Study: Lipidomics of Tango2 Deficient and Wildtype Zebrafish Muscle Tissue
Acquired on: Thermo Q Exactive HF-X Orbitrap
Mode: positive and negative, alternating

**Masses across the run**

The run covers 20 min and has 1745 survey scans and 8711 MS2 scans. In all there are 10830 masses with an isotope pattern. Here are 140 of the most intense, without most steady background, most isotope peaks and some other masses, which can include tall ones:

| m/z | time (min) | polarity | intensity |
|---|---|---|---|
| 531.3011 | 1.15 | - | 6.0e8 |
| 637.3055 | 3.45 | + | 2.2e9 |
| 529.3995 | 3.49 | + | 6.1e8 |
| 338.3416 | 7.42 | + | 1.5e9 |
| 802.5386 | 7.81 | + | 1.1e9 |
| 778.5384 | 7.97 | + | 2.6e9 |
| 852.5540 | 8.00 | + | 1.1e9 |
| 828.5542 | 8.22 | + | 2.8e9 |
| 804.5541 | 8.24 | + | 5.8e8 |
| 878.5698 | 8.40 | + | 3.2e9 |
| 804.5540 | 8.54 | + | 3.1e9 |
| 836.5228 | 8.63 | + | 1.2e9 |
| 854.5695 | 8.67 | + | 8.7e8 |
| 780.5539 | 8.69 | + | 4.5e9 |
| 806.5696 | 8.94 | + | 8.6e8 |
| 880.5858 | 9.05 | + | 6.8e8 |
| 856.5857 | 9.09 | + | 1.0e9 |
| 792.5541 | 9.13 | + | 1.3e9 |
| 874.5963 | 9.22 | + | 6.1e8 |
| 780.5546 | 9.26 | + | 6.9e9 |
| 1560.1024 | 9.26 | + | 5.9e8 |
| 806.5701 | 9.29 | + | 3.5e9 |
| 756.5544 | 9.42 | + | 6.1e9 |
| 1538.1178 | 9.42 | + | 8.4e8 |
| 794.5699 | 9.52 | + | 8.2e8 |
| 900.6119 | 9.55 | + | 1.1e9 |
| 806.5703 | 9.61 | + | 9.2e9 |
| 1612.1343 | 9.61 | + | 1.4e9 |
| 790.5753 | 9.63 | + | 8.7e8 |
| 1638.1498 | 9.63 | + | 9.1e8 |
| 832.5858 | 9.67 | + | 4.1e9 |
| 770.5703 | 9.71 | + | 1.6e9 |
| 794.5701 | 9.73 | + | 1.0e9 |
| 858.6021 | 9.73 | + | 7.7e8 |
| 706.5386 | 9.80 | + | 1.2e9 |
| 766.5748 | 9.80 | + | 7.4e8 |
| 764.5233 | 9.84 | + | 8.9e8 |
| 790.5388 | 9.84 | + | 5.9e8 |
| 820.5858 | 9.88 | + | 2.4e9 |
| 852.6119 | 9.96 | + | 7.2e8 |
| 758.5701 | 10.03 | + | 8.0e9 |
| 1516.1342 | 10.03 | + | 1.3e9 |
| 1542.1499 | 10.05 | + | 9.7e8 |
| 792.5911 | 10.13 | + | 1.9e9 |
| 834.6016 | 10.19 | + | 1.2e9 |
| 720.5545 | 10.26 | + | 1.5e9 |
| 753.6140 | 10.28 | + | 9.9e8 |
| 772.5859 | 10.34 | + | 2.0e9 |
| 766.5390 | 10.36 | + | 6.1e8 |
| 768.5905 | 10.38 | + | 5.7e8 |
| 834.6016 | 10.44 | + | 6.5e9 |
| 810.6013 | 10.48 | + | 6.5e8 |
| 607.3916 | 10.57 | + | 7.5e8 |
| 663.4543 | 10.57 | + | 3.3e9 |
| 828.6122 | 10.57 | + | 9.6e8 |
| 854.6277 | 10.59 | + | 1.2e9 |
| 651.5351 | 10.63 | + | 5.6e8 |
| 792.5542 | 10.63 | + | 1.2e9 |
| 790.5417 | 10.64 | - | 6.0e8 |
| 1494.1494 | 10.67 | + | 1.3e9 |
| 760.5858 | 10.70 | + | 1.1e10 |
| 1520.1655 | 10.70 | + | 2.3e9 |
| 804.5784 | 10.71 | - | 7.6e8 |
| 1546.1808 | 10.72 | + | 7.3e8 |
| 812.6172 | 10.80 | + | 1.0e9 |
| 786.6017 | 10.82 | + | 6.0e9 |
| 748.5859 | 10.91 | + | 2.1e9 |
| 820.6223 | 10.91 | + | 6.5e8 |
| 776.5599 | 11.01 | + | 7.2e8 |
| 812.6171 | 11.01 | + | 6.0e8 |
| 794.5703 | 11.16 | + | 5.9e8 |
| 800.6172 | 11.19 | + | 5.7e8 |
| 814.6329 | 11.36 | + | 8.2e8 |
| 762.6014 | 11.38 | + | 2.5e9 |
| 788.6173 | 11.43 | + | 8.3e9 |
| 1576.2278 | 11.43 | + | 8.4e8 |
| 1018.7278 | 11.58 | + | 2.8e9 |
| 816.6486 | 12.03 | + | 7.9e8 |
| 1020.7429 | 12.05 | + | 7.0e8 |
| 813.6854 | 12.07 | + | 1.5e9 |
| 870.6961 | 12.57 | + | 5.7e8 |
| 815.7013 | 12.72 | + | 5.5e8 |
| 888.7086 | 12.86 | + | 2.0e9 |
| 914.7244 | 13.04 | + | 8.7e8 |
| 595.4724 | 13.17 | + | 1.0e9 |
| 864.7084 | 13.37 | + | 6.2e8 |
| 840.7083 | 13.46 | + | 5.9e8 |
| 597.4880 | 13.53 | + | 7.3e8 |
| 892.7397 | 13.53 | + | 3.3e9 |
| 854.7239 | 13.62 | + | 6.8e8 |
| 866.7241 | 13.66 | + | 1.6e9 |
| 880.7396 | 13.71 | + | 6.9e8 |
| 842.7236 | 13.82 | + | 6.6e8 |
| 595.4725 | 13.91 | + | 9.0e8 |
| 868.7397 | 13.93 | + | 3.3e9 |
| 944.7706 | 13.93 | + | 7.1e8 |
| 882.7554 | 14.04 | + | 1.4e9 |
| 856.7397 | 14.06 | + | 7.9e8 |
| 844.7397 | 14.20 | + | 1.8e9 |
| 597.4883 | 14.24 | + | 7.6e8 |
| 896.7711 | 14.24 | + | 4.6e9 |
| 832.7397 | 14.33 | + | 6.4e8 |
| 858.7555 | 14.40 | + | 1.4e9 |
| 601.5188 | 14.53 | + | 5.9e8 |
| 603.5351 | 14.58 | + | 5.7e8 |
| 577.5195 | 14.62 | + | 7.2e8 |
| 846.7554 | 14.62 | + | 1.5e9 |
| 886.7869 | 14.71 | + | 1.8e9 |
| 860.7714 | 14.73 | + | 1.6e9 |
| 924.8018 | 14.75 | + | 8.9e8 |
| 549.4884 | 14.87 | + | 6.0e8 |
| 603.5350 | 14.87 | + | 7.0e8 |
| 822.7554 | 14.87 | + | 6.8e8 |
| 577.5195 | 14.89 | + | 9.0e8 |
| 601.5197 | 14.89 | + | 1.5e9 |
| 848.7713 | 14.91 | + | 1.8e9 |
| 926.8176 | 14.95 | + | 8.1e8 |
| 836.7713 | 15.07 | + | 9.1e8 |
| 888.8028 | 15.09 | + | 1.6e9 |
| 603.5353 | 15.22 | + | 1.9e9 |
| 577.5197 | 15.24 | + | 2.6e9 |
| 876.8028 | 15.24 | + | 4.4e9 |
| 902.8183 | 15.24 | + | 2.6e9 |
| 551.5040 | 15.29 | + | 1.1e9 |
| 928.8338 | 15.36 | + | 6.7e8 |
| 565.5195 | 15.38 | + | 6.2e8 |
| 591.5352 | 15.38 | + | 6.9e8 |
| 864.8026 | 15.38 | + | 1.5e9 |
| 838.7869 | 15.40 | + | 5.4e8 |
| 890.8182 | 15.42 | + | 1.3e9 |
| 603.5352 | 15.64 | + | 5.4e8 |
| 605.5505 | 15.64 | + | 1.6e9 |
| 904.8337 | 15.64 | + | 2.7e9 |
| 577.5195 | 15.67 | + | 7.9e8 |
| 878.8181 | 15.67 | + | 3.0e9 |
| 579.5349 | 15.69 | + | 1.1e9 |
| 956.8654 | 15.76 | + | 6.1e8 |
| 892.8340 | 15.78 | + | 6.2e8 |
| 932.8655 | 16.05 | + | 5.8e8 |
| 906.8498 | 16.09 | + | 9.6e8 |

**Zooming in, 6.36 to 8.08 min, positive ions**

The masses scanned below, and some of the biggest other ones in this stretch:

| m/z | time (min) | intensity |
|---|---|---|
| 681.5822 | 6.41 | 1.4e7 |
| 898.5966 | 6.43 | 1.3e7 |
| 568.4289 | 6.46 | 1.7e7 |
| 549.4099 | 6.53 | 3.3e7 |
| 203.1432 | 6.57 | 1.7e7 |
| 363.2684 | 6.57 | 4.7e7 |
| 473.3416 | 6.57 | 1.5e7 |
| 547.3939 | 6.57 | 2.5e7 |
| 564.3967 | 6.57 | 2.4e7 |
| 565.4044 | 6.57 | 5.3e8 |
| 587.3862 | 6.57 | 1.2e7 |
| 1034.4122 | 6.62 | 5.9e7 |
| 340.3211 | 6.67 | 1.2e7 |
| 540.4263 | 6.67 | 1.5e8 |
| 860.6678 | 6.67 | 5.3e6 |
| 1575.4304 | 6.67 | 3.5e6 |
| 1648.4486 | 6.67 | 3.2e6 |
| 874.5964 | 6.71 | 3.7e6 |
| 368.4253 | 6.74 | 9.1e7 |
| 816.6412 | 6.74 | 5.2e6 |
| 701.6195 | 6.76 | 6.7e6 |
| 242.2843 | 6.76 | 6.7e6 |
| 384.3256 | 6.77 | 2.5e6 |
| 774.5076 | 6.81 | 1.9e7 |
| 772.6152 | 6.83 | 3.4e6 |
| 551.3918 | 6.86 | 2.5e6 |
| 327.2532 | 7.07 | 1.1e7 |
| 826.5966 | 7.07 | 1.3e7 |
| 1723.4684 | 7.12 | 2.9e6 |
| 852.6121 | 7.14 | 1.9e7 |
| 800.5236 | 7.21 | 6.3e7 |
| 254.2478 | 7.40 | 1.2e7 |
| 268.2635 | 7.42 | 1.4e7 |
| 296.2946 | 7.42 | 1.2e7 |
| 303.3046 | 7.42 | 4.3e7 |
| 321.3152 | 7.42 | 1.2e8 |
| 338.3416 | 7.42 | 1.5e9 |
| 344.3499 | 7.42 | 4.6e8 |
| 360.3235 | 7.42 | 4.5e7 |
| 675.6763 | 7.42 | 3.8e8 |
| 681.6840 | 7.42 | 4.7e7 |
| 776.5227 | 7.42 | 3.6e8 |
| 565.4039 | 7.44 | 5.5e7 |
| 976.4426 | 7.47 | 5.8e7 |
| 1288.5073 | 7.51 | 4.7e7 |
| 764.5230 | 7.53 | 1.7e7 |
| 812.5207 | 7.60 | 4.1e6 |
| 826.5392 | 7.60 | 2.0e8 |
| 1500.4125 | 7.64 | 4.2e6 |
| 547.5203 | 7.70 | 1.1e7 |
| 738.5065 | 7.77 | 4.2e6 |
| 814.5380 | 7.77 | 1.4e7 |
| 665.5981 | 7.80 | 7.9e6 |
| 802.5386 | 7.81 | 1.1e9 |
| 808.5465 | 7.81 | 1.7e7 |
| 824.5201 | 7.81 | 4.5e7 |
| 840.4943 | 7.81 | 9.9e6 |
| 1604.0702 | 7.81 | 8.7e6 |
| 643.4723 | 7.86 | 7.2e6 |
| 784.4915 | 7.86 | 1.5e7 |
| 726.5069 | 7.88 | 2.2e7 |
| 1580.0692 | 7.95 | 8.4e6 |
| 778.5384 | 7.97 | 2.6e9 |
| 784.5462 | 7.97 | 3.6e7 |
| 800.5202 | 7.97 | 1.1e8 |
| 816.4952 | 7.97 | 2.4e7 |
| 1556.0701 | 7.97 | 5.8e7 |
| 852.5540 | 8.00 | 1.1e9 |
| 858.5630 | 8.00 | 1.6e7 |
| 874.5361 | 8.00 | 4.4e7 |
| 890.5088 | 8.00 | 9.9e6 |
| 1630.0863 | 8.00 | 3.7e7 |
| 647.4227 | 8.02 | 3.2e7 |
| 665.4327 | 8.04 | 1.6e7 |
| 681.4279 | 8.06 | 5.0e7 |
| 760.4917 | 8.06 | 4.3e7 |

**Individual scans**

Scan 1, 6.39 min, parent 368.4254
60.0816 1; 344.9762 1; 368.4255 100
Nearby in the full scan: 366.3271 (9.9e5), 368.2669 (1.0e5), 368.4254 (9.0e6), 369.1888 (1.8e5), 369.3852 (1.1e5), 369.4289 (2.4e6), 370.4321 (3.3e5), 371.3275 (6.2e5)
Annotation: Ion formula probably C25H54N+.

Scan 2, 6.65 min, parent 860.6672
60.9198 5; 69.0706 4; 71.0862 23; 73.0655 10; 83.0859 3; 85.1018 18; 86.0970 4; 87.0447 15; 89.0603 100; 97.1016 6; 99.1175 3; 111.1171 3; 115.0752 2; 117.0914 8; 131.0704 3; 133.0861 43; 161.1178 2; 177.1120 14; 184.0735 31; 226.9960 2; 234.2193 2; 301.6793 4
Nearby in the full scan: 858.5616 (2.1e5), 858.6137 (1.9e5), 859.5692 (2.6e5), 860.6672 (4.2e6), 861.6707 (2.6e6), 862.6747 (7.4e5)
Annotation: Fragments with one fitting formula: 133.0861 C6H13O3+, 117.0914 C6H13O2+, 97.1016 C7H13+, 89.0603 C4H9O2+, 87.0447 C4H7O2+, 85.1018 C6H13+, 73.0655 C4H9O+, 71.0862 C5H11+. Possible markers: 133.0861 (polyethylene glycol unit), 89.0603 (polyethylene glycol unit).

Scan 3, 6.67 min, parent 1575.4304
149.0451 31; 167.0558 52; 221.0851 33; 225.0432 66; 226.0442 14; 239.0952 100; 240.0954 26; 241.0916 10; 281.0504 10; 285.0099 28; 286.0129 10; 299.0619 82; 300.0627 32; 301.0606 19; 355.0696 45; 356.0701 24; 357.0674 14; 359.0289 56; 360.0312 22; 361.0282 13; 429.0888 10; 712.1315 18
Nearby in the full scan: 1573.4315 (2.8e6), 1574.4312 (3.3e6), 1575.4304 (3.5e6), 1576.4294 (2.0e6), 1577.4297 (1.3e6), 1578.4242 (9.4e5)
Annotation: Likely siloxane background ion. (p = 0.95)

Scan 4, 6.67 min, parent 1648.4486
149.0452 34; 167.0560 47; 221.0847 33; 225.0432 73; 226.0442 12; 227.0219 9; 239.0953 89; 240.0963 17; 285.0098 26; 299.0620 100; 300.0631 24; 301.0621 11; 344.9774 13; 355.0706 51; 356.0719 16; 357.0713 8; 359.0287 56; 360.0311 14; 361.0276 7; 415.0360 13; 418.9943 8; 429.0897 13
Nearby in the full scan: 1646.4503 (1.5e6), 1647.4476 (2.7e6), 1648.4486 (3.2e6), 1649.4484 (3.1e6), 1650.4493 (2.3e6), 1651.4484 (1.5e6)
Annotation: Likely siloxane background ion. (p = 0.95)

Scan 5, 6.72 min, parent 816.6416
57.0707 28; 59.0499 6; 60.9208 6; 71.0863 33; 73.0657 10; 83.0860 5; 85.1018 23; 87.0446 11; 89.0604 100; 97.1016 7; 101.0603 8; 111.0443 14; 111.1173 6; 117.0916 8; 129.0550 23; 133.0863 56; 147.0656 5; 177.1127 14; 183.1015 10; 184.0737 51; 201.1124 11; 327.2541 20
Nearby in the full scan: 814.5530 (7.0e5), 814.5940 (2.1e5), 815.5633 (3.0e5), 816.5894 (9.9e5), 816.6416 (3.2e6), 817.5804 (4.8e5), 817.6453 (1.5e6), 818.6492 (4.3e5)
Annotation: Fragments with one fitting formula: 133.0863 C6H13O3+, 129.0550 C6H9O3+, 117.0916 C6H13O2+, 111.1173 C8H15+, 111.0443 C6H7O2+, 101.0603 C5H9O2+, 97.1016 C7H13+, 89.0604 C4H9O2+, 87.0446 C4H7O2+, 85.1018 C6H13+, 83.0860 C6H11+, 71.0863 C5H11+, 59.0499 C3H7O+, 57.0707 C4H9+. Possible markers: 133.0863 (polyethylene glycol unit), 89.0604 (polyethylene glycol unit).

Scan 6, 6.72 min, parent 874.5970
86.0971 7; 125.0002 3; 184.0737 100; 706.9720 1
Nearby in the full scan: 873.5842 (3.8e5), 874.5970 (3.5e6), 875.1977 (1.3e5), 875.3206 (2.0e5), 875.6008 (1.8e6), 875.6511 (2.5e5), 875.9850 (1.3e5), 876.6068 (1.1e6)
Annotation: Probably PC 42:8;O, C50H84NO9P, as [M+H]+. (p = 0.83).
Peak formulas, by exact mass: 184.0737 C5H15NO4P+; 86.0971 C5H12N+

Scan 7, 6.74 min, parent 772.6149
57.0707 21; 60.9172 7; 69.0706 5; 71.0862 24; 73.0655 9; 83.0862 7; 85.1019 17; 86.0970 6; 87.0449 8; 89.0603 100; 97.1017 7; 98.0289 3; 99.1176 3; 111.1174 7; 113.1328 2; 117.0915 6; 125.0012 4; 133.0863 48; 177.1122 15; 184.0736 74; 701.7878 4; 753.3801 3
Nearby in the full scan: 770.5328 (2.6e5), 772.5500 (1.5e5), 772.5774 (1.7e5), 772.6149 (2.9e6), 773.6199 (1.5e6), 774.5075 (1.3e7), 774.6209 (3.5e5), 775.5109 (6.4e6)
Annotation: Fragments with one fitting formula: 133.0863 C6H13O3+, 117.0915 C6H13O2+, 111.1174 C8H15+, 97.1017 C7H13+, 89.0603 C4H9O2+, 87.0449 C4H7O2+, 86.0970 C5H12N+, 85.1019 C6H13+, 83.0862 C6H11+, 73.0655 C4H9O+, 71.0862 C5H11+, 57.0707 C4H9+. Possible markers: 133.0863 (polyethylene glycol unit), 89.0603 (polyethylene glycol unit).

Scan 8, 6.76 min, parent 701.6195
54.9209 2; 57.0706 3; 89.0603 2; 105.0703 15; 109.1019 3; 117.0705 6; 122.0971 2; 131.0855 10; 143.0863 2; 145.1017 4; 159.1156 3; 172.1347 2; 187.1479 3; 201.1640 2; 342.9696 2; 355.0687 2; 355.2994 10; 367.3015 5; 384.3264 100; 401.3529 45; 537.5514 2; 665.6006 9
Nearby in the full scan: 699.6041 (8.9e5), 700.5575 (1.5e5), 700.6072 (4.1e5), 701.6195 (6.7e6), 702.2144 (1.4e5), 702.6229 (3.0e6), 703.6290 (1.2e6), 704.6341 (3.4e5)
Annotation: Ion formula probably C44H81N2O4+. (p = 0.67). Likely class: Fatty Acyls.
Ranked candidates for C44H80N2O4 [M+H]+: CCCCCCC(O)CCCCCCCCCCC(=O)NCc1cccc(CNC(=O)CCCCCCCCCCC(O)CCCCCC)c1, p=0.43; other, p=0.57
Peak formulas, by exact mass: 665.6006 C44H77N2O2+ (loss of 2 H2O); 367.3015 C26H39O+; 145.1017 C11H13+; 131.0855 C10H11+; 117.0705 C9H9+; 105.0703 C8H9+

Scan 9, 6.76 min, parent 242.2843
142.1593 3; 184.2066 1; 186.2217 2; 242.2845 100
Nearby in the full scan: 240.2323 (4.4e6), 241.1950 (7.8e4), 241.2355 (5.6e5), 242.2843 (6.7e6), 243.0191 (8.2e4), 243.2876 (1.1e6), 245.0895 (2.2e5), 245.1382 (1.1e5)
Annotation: [M]+ of C16H36N; best candidate, uncertain: Tetrabutylammonium, CCCC[N+](CCCC)(CCCC)CCCC. (p = 0.54). Likely class: Organonitrogen compounds.
Ranked candidates for C16H36N [M]+: Tetrabutylammonium, CCCC[N+](CCCC)(CCCC)CCCC, p=0.54; other, p=0.46
Peak formulas, by exact mass: 242.2845 C16H36N+ precursor; 186.2217 C12H28N+ (loss of C4H8); 184.2066 C12H26N+ (loss of C4H10); 142.1593 C9H20N+ (loss of C7H16)

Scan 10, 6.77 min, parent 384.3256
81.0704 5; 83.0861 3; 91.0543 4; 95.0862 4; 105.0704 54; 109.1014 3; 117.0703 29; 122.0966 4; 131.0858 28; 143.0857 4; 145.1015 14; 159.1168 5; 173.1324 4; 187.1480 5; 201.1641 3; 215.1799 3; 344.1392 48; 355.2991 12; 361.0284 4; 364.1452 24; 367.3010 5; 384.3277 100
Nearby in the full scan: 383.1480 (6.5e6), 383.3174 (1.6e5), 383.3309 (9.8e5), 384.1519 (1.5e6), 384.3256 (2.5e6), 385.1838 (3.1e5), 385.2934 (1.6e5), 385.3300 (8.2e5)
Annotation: Ion formula probably C26H42NO+. (p = 0.76).
Peak formulas, by exact mass: 384.3277 C26H42NO+ precursor; 367.3010 C26H39O+ (loss of NH3); 215.1799 C16H23+ (loss of C10H19NO); 201.1641 C15H21+ (loss of C11H21NO); 187.1480 C14H19+ (loss of C12H23NO); 173.1324 C13H17+; 159.1168 C12H15+; 145.1015 C11H13+; 143.0857 C11H11+; 131.0858 C10H11+; 122.0966 C8H12N+; 117.0703 C9H9+; 109.1014 C8H13+; 105.0704 C8H9+; 95.0862 C7H11+; 91.0543 C7H7+; 83.0861 C6H11+; 81.0704 C6H9+

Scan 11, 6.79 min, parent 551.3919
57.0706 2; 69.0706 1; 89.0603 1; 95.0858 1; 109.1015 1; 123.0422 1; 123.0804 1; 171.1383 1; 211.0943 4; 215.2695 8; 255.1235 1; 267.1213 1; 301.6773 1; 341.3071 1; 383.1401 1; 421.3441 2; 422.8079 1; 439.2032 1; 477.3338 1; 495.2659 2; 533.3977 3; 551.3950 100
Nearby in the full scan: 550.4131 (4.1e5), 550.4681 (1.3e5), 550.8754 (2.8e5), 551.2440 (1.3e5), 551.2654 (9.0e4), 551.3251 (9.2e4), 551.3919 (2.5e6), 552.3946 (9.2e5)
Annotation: Fragments with one fitting formula: 171.1383 C10H19O2+, 109.1015 C8H13+, 95.0858 C7H11+, 89.0603 C4H9O2+, 69.0706 C5H9+, 57.0706 C4H9+.

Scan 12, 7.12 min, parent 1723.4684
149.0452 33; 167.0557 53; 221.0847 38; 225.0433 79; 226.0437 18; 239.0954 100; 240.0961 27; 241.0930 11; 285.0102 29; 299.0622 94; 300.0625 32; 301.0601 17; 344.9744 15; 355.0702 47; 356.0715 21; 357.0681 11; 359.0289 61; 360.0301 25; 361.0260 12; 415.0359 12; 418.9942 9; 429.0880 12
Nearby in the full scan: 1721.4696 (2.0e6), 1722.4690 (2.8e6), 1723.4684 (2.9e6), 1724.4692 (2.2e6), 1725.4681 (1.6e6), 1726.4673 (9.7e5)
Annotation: Likely siloxane background ion. (p = 0.95)

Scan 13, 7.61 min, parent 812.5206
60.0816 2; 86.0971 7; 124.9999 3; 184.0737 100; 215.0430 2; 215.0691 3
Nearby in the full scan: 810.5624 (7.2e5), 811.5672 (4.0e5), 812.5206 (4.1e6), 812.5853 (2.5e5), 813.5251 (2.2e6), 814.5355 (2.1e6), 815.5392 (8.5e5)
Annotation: Ion formula probably C45H76NNaO8P+. (p = 0.87). Likely class: Glycerophospholipids. Another ion of the same compound would help confirm this.
Peak formulas, by exact mass: 86.0971 C5H12N+

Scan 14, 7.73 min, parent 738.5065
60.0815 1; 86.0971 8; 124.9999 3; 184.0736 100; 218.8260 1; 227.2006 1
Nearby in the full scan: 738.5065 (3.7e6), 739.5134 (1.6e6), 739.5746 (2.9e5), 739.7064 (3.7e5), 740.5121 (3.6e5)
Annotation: The ion is C41H73NO8P+. (p = 0.94). Likely class: Glycerophospholipids. This scan alone may not settle the call.
Peak formulas, by exact mass: 184.0736 C5H15NO4P+; 86.0971 C5H12N+

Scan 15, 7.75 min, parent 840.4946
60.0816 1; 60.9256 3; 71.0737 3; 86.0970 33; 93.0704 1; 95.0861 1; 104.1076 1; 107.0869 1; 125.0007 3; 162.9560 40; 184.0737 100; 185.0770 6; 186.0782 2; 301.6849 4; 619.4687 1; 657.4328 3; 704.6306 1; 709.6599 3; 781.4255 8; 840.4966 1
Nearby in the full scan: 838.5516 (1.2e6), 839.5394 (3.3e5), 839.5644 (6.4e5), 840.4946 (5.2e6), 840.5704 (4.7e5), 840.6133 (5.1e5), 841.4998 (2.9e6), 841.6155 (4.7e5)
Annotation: Probably PC 38:8, C46H76NO8P, as [M+K]+. Another ion of the same compound would help confirm this. (p = 0.77).
Peak formulas, by exact mass: 840.4966 C46H76KNO8P+ precursor; 781.4255 C43H67KO8P+ (loss of C3H9N); 162.9560 C2H5KO4P+; 86.0970 C5H12N+

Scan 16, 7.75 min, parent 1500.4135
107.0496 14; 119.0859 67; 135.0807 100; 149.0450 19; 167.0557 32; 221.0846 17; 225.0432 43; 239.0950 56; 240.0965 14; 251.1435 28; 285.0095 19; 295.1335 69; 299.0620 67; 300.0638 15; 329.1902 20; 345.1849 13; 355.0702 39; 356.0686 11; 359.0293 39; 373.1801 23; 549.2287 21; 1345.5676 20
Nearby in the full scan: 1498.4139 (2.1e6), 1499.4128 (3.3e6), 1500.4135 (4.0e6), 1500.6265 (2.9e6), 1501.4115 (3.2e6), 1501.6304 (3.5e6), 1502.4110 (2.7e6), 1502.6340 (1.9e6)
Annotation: Likely siloxane background ion. This scan alone may not settle the call. (p = 0.93)

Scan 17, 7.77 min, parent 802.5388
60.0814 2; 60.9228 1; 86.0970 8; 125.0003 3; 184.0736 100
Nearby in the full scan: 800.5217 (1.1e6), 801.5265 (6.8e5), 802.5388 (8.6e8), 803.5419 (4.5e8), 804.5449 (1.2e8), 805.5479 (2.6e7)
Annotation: Appears at about the same time as scan 15, and the two masses fit one molecule, C46H76NO8P, as [M+K]+ there and [M+H]+ here. PC 38:8, C46H76NO8P, [M+H]+; phosphatidylcholine by its class-specific fragments.
Peak formulas, by exact mass: 184.0736 C5H15NO4P+; 86.0970 C5H12N+

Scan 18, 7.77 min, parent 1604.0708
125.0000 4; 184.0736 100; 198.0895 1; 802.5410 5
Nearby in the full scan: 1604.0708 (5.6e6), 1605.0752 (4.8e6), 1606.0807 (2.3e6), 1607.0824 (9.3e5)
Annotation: Appears at about the same time as scan 15, and together they fit one molecule, C46H76NO8P, as [M+K]+ there and [2M+H]+ here. Probably PC 38:8, C46H76NO8P, as [2M+H]+. Another ion of the same compound would help confirm this. (p = 0.75).
Peak formulas, by exact mass: 184.0736 C5H15NO4P+

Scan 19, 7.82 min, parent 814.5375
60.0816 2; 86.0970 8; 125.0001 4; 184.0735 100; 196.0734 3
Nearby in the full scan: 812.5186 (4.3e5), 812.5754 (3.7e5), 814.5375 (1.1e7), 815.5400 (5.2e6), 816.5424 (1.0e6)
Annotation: Ion formula probably C45H78NNaO8P+. The call may need more than this one scan. (p = 0.60).
Peak formulas, by exact mass: 86.0970 C5H12N+

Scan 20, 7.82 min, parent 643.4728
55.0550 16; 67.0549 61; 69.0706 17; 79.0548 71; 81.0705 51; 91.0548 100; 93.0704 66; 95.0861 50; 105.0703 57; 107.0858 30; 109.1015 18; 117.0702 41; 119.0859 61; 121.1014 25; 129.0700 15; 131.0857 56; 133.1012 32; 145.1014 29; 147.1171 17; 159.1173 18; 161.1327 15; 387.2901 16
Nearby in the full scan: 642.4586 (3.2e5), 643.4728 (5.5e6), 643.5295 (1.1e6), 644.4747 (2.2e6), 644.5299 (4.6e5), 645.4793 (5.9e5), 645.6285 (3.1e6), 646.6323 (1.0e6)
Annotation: Fragments with one fitting formula: 161.1327 C12H17+, 159.1173 C12H15+, 147.1171 C11H15+, 145.1014 C11H13+, 133.1012 C10H13+, 131.0857 C10H11+, 129.0700 C10H9+, 121.1014 C9H13+, 119.0859 C9H11+, 117.0702 C9H9+, 109.1015 C8H13+, 107.0858 C8H11+, 105.0703 C8H9+, 95.0861 C7H11+, 93.0704 C7H9+, 91.0548 C7H7+, 81.0705 C6H9+, 79.0548 C6H7+, 69.0706 C5H9+, 67.0549 C5H7+, 55.0550 C4H7+. Possible markers: 91.0548 (benzyl or tropylium).

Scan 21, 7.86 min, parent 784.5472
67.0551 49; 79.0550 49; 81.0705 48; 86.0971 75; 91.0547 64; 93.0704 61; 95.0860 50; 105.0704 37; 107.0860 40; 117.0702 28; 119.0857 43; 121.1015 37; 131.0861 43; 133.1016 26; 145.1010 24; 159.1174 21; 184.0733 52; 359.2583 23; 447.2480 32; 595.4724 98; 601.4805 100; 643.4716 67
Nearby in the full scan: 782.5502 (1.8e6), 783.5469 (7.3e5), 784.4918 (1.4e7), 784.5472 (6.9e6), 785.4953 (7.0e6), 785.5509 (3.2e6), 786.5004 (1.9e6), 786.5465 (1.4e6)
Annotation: Fragments with one fitting formula: 159.1174 C12H15+, 133.1016 C10H13+, 131.0861 C10H11+, 121.1015 C9H13+, 119.0857 C9H11+, 117.0702 C9H9+, 107.0860 C8H11+, 105.0704 C8H9+, 95.0860 C7H11+, 93.0704 C7H9+, 91.0547 C7H7+, 86.0971 C5H12N+, 81.0705 C6H9+, 79.0550 C6H7+, 67.0551 C5H7+. Possible markers: 91.0547 (benzyl or tropylium). The spectrum may be mixed.

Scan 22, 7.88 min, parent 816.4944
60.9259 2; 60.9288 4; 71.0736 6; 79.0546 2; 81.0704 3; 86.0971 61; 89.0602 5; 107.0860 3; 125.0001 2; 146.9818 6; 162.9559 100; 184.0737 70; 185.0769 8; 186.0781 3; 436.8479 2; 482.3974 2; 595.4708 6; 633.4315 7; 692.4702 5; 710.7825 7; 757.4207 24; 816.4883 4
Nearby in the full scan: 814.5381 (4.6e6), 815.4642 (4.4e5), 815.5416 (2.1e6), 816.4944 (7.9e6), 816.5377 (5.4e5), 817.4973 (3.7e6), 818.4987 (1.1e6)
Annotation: Probably PC 36:6, C44H76NO8P, as [M+K]+. Another ion of the same compound would help confirm this. (p = 0.83).
Peak formulas, by exact mass: 816.4883 C44H76KNO8P+ precursor; 162.9559 C2H5KO4P+; 86.0971 C5H12N+

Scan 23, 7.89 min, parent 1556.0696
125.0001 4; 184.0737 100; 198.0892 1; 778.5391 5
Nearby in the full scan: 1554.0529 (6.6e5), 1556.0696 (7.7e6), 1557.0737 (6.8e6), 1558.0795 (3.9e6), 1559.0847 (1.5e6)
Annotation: [2M+H]+ of PC 36:6, C44H76NO8P. Another ion of the same compound would help confirm this. (p = 0.91).
Peak formulas, by exact mass: 184.0737 C5H15NO4P+

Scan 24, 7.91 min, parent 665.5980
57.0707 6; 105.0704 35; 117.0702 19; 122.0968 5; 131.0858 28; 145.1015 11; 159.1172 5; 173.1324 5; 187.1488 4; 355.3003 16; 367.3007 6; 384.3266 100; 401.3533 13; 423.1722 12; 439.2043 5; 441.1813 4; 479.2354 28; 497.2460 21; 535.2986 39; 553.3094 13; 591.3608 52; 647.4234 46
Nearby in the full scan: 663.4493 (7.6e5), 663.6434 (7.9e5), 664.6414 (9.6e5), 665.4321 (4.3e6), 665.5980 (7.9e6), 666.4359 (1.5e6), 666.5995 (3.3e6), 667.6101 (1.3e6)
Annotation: Fragments with one fitting formula: 159.1172 C12H15+, 145.1015 C11H13+, 131.0858 C10H11+, 122.0968 C8H12N+, 117.0702 C9H9+, 105.0704 C8H9+.

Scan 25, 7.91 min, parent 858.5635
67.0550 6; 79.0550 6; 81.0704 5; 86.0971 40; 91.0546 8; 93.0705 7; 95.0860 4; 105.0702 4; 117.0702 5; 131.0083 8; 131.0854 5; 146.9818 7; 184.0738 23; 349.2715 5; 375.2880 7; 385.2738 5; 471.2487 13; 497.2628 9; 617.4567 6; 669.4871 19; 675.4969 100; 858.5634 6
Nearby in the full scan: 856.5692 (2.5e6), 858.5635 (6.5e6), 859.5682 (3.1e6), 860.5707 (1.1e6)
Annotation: Fragments with one fitting formula: 93.0705 C7H9+, 91.0546 C7H7+, 86.0971 C5H12N+, 81.0704 C6H9+, 79.0550 C6H7+, 67.0550 C5H7+.

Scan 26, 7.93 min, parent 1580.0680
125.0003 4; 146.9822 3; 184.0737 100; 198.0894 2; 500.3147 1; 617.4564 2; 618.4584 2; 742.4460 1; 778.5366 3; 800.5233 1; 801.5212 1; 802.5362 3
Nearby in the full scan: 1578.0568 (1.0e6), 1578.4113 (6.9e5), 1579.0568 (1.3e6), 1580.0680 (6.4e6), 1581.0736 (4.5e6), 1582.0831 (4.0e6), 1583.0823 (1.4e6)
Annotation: Ion formula probably C90H153N2O16P2+.
Peak formulas, by exact mass: 184.0737 C5H15NO4P+

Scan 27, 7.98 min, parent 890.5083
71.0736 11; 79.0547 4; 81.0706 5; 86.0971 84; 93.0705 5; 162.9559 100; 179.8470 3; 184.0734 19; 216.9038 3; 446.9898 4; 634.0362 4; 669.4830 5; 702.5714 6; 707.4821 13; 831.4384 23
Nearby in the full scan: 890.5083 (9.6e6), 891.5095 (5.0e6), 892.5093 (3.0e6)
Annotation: Precursor loses C3H9N to 831.4384. Fragments with one fitting formula: 93.0705 C7H9+, 86.0971 C5H12N+, 81.0706 C6H9+.

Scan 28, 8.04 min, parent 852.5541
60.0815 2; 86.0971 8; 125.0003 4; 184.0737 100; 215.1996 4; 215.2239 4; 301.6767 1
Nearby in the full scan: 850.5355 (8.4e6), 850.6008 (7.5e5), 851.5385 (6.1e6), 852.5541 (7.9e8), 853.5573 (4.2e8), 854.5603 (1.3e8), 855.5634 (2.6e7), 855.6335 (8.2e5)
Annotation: phosphatidylcholine; PC 42:11; C50H78NO8P; [M+H]+.
Peak formulas, by exact mass: 184.0737 C5H15NO4P+; 86.0971 C5H12N+

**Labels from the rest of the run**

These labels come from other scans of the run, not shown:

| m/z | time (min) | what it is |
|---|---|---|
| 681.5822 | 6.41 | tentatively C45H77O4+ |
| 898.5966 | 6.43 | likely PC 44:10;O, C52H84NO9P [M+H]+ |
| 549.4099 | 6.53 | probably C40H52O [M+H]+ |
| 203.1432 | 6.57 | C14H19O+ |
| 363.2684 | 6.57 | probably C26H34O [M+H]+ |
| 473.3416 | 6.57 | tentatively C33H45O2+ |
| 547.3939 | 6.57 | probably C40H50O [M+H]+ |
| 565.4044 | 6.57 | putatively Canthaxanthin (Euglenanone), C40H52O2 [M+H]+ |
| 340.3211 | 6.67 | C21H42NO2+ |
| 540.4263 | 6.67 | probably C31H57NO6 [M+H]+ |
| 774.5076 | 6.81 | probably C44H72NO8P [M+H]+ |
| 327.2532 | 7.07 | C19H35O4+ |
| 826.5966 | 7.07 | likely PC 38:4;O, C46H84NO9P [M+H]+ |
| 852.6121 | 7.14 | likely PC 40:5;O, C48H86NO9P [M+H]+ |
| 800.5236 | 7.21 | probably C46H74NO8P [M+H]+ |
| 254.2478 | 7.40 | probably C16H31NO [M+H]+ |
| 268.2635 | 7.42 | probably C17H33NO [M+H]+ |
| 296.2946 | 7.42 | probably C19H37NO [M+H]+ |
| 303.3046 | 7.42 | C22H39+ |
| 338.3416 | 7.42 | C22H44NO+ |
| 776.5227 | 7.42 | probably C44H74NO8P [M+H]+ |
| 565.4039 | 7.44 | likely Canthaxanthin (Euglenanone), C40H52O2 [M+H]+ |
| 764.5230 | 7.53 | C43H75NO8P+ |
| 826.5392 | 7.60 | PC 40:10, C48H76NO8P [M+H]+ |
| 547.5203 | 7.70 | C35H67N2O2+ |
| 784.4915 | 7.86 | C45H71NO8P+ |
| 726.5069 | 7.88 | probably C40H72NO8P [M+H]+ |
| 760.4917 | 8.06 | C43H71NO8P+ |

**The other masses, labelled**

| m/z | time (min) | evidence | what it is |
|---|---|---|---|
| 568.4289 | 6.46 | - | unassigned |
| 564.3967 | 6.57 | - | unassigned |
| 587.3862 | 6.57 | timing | probably [M+Na]+ of the molecule that gives 565.4044 (putatively Canthaxanthin (Euglenanone)) |
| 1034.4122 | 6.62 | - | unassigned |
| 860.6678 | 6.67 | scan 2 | unassigned |
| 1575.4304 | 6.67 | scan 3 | probably a siloxane background ion |
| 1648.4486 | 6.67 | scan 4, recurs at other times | probably a siloxane background ion (perhaps background, or a peak's tail) |
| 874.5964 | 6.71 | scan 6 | likely PC 42:8;O, C50H84NO9P [M+H]+ |
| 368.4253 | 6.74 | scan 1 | tentatively C25H54N+ |
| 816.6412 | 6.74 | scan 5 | unassigned |
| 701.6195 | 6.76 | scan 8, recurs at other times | tentatively C44H81N2O4+ (perhaps background, or a peak's tail) |
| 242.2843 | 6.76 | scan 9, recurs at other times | tentatively Tetrabutylammonium, C16H36N [M]+, usually a lab contaminant (perhaps background, or a peak's tail) |
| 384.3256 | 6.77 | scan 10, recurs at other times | tentatively C26H42NO+ (perhaps background, or a peak's tail) |
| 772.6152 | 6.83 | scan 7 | unassigned |
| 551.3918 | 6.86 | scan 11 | unassigned |
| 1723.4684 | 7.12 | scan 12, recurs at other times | probably a siloxane background ion (perhaps background, or a peak's tail) |
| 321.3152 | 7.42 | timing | probably [M+H-NH3]+ of the molecule that gives 338.3416 (C22H43NO) |
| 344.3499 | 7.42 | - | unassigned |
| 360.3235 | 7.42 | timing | probably [M+Na]+ of the molecule that gives 338.3416 (C22H43NO) |
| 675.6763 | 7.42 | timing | probably [2M+H]+ of the molecule that gives 338.3416 (C22H43NO) |
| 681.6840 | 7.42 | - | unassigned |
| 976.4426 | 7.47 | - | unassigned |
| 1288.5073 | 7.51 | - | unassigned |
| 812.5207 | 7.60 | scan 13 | tentatively C45H76NNaO8P+ |
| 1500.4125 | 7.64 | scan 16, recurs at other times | probably a siloxane background ion (perhaps background, or a peak's tail) |
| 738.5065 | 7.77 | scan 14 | probably C41H73NO8P+ |
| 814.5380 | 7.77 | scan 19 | tentatively C45H78NNaO8P+ |
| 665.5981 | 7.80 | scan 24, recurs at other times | unassigned (perhaps background, or a peak's tail) |
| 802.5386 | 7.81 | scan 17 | PC 38:8, C46H76NO8P [M+H]+ |
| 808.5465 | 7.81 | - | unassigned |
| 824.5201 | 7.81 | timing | probably [M+Na]+ of the molecule that gives 802.5386 (PC 38:8) |
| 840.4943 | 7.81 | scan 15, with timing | probably [M+K]+ of the molecule that gives 802.5386 (PC 38:8) |
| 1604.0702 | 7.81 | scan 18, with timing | probably [2M+H]+ of the molecule that gives 802.5386 (PC 38:8) |
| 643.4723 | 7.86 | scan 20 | unassigned |
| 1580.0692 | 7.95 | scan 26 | tentatively C90H153N2O16P2+ |
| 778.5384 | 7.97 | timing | probably [M+H]+ of the molecule that gives 816.4952 (likely PC 36:6) |
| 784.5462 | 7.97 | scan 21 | unassigned |
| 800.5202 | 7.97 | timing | probably [M+Na]+ of the molecule that gives 816.4952 (likely PC 36:6) |
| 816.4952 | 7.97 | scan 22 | likely PC 36:6, C44H76NO8P [M+K]+ |
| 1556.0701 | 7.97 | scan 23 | likely PC 36:6, C44H76NO8P [2M+H]+ |
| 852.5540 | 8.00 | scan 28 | PC 42:11, C50H78NO8P [M+H]+ |
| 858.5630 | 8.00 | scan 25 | unassigned |
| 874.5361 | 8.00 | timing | probably [M+Na]+ of the molecule that gives 852.5540 (PC 42:11) |
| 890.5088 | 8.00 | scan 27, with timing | probably [M+K]+ of the molecule that gives 852.5540 (PC 42:11) |
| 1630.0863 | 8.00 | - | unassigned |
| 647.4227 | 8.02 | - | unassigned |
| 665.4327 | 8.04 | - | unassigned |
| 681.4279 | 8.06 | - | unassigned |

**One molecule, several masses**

- At 6.57 min, 2 masses probably come from one molecule, putatively Canthaxanthin (Euglenanone) (C40H52O2): 565.4044 [M+H]+ and 587.3862 [M+Na]+.
- At 7.42 min, 4 masses probably come from one molecule, C22H43NO: 338.3416 [M+H]+, 360.3235 [M+Na]+, 675.6763 [2M+H]+ and 321.3152 [M+H-NH3]+.
- At 7.81 min, 4 masses probably come from one molecule, PC 38:8 (C46H76NO8P): 802.5386 [M+H]+, 824.5201 [M+Na]+, 840.4943 [M+K]+ and 1604.0702 [2M+H]+.
- At 7.97 min, 3 masses probably come from one molecule, likely PC 36:6 (C44H76NO8P): 816.4952 [M+K]+, 778.5384 [M+H]+ and 800.5202 [M+Na]+.
- At 8.00 min, 3 masses probably come from one molecule, PC 42:11 (C50H78NO8P): 852.5540 [M+H]+, 874.5361 [M+Na]+ and 890.5088 [M+K]+.